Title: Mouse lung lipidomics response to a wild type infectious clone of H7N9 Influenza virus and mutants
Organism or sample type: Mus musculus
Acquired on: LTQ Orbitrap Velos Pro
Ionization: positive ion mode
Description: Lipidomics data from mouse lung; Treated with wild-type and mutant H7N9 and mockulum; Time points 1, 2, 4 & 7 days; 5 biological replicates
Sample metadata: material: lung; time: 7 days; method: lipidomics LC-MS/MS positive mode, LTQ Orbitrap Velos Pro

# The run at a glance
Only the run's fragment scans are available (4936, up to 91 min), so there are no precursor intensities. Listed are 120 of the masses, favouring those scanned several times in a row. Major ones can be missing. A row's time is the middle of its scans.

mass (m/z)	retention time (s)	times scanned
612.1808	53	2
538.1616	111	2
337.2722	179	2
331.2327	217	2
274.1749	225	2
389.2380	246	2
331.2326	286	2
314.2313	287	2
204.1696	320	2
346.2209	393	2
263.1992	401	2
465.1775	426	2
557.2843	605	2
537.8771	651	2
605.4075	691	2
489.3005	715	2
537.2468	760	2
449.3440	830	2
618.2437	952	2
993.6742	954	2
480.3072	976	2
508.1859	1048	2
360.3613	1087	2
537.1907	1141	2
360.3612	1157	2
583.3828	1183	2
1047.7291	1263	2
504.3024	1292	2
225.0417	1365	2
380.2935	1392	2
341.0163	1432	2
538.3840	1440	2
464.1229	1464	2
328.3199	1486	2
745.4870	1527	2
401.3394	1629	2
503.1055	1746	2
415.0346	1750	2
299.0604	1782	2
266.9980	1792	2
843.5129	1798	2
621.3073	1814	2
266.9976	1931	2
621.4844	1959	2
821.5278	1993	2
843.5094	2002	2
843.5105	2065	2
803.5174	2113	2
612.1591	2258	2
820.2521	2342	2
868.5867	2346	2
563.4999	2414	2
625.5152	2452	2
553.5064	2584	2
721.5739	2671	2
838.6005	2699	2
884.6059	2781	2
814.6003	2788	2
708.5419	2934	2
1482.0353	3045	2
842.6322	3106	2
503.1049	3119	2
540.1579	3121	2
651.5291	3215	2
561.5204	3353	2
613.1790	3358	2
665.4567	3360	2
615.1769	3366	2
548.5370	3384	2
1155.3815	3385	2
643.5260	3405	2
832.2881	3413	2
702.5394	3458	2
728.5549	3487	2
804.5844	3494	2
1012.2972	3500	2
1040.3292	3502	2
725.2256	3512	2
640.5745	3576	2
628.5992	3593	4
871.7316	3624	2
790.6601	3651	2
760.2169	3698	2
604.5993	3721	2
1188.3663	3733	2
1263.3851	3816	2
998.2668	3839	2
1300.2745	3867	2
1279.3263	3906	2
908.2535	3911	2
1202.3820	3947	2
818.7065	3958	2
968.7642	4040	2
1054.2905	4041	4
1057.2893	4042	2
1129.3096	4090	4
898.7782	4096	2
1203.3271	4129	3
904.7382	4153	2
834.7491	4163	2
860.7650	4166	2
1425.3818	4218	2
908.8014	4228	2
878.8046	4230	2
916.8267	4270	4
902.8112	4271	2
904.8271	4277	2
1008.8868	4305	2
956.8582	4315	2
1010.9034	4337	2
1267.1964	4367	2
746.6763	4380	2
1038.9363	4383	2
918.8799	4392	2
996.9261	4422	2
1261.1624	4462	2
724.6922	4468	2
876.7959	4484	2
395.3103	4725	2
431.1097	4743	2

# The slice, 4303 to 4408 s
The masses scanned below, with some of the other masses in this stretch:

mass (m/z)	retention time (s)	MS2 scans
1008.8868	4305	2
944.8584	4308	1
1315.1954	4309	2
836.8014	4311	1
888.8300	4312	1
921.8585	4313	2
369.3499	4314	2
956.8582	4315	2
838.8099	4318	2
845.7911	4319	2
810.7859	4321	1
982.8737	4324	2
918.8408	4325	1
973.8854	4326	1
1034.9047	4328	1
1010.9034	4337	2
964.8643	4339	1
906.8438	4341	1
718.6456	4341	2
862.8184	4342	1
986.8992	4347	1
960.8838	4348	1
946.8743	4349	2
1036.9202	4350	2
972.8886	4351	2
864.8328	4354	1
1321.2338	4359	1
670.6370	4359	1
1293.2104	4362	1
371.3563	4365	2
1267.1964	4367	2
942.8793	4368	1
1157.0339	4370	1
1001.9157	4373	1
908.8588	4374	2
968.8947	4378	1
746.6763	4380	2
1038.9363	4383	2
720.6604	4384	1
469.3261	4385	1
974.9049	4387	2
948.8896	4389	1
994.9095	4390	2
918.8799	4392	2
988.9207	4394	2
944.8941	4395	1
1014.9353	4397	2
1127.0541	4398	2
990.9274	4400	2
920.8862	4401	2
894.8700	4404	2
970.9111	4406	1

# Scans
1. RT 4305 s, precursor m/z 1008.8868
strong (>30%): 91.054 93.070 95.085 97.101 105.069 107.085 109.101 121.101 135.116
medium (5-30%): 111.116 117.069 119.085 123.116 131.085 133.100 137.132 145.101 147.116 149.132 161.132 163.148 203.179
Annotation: C65H118NO6+; most likely C65H114O6 as [M+NH4]+. No structure assigned. (p = 0.98) Class: Glycerolipids.

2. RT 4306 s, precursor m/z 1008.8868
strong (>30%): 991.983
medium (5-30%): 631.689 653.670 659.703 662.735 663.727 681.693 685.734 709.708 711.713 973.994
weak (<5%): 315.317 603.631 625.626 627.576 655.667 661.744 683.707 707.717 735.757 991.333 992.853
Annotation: Composition C65H118NO6+; not identified further. This scan alone may not settle the call. Some main peaks are unassigned, so the spectrum may be mixed.

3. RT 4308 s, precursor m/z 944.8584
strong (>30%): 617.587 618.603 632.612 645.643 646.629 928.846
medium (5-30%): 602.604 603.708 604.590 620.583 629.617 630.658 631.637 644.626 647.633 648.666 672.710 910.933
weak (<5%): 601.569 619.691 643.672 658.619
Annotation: Tentative composition C60H114NO6+.

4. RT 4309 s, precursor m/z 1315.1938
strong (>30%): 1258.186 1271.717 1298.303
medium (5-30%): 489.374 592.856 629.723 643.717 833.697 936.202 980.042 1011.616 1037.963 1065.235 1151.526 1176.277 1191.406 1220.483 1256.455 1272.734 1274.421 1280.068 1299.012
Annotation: Tentative composition C90H156NO4+. Another ion of the same compound would help confirm this. Some main peaks are unassigned, so the spectrum may be mixed.

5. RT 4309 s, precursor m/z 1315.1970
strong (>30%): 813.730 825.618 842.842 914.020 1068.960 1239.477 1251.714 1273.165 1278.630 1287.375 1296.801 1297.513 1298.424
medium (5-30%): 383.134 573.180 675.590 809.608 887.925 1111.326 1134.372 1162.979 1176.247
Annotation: Tentative composition C90H156NO4+. Another ion of the same compound would help confirm this.

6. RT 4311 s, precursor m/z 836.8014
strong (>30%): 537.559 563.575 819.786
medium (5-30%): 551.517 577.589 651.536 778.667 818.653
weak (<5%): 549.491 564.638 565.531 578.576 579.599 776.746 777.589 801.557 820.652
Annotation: Tentative composition C53H106NO5+.

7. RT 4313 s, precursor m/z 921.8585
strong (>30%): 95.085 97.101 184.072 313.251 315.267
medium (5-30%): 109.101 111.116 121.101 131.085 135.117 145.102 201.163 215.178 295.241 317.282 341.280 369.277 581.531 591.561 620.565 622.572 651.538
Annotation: By mass alone: 135.117 C10H15+, 121.101 C9H13+, 109.101 C8H13+, 97.101 C7H13+, 95.085 C7H11+.

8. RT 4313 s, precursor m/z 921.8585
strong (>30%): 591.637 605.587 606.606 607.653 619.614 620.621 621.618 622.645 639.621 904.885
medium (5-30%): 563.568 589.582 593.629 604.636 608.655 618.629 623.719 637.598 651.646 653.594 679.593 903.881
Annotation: Tentative composition C57H113N2O6+. Another ion of the same compound would help confirm this. (p = 0.69)

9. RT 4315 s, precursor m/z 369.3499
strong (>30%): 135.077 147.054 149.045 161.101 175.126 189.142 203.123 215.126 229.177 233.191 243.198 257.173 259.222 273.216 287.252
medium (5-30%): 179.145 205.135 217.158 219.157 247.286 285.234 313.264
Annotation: Composition C27H45+; not identified further. This scan alone may not settle the call. Some main peaks are unassigned, so the spectrum may be mixed.

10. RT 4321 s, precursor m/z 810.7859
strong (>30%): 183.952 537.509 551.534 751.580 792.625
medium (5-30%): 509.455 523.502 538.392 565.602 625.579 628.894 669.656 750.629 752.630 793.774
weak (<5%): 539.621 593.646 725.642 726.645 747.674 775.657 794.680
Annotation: Tentative composition C51H104NO5+.

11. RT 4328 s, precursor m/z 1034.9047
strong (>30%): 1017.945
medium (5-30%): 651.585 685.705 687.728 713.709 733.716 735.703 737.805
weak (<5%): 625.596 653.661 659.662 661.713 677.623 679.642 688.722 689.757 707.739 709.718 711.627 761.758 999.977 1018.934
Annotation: Tentative composition C67H120NO6+. Some main peaks are unassigned, so the spectrum may be mixed.

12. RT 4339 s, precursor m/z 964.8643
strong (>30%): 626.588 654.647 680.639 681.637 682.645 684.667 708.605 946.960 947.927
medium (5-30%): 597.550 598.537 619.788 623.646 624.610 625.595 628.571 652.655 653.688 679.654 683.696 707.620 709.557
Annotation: Tentative composition C63H114NO5+. Another ion of the same compound would help confirm this. (p = 0.51)

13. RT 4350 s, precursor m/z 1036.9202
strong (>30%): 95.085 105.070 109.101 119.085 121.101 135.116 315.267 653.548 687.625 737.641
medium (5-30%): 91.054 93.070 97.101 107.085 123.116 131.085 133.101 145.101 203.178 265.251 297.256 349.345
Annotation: C67H122NO6+; most likely C67H118O6 as [M+NH4]+. No structure assigned. (p = 0.96) Class: Glycerolipids.

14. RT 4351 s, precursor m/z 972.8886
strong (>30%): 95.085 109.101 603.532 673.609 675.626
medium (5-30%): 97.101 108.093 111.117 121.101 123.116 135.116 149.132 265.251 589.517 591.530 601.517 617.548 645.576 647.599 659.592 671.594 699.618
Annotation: Level 3: TG 59:3 | C62H114O6 | [M+NH4]+. Only the total of carbons and double bonds is known.

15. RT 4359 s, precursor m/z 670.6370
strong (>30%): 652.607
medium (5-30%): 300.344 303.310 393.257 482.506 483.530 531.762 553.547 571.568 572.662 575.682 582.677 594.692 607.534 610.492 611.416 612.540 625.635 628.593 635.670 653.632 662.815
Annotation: Likely inorganic or metal-containing ion. (p = 0.65)

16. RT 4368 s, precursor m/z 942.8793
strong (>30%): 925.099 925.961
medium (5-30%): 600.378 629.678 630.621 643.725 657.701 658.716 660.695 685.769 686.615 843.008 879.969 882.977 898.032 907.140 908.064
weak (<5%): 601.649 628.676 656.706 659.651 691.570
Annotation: Tentative composition C61H116NO5+. Another ion of the same compound would help confirm this.

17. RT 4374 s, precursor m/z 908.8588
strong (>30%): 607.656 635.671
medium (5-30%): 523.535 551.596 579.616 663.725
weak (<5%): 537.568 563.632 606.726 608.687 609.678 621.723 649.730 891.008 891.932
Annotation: Tentative composition C57H114NO6+.

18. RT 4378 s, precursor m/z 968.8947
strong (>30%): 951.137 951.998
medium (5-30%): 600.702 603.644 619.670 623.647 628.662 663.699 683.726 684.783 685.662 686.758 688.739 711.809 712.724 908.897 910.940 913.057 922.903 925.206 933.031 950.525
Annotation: Tentative composition C63H118NO5+. Another ion of the same compound would help confirm this.

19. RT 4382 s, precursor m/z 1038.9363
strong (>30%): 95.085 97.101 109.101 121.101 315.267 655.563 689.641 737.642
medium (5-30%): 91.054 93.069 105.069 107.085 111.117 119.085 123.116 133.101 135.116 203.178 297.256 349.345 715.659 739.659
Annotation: C67H124NO6+; most likely C67H120O6 as [M+NH4]+. No structure assigned. (p = 0.98) Class: Glycerolipids.

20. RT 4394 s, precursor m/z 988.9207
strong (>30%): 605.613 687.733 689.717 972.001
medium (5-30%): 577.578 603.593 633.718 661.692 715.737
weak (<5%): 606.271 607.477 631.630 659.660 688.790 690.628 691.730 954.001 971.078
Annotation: Composition C63H122NO6+; not identified further. (p = 0.92) Class: Glycerolipids.

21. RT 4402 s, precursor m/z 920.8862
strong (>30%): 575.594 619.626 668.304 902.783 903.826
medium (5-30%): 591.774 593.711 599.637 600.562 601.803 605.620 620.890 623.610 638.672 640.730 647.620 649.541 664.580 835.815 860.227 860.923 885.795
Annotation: Tentative composition C59H116NO5+. What was isolated is the M+2 isotope of that ion.

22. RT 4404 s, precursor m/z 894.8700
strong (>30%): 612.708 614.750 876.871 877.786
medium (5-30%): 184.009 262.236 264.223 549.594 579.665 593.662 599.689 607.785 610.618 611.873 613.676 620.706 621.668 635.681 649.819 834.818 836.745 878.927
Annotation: Tentative composition C57H114NO5+. What was isolated is the M+2 isotope of that ion.

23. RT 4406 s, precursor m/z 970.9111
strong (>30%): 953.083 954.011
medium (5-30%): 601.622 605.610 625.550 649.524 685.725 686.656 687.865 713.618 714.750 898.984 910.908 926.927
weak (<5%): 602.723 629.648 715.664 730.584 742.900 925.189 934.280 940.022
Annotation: Tentative composition C63H120NO5+.

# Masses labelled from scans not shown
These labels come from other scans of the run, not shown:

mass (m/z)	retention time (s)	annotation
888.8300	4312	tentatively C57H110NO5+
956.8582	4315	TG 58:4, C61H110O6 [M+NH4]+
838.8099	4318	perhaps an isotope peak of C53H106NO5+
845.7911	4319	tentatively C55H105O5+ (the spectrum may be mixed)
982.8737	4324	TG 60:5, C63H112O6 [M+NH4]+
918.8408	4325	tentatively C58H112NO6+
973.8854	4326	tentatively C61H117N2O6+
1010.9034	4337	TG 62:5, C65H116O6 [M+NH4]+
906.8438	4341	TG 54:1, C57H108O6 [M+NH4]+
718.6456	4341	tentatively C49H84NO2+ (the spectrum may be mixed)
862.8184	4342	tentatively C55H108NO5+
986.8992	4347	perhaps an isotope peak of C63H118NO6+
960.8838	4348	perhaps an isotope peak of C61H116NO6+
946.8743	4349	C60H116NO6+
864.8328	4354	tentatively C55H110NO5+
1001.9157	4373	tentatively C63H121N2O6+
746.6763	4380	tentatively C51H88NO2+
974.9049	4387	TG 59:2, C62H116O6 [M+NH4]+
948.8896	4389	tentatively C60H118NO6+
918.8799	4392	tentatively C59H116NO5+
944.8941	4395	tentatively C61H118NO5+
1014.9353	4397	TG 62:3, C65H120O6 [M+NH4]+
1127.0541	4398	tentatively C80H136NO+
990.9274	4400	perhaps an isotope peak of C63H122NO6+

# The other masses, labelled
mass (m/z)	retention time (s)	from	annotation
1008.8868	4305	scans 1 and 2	probably C65H114O6 [M+NH4]+
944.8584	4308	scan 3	tentatively C60H114NO6+
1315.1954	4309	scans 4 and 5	tentatively C90H156NO4+ (the spectrum may be mixed)
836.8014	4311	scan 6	tentatively C53H106NO5+
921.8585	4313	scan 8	tentatively C57H113N2O6+
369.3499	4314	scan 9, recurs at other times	probably C27H45+ (the spectrum may be mixed) (perhaps background, or a peak's tail)
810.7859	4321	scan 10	tentatively C51H104NO5+
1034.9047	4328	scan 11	tentatively C67H120NO6+ (the spectrum may be mixed)
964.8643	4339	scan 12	tentatively C63H114NO5+
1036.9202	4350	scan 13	probably C67H118O6 [M+NH4]+
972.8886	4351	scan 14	TG 59:3, C62H114O6 [M+NH4]+
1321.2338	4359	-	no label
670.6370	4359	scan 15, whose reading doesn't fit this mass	no label
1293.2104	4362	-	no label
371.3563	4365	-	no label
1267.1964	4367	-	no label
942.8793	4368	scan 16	tentatively C61H116NO5+
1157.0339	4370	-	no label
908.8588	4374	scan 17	tentatively C57H114NO6+
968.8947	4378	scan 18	tentatively C63H118NO5+
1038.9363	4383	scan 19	probably C67H120O6 [M+NH4]+
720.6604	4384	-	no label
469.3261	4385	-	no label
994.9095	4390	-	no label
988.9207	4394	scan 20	C63H122NO6+
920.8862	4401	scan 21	perhaps an isotope peak of C59H116NO5+
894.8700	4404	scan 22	perhaps an isotope peak of C57H114NO5+
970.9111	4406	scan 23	tentatively C63H120NO5+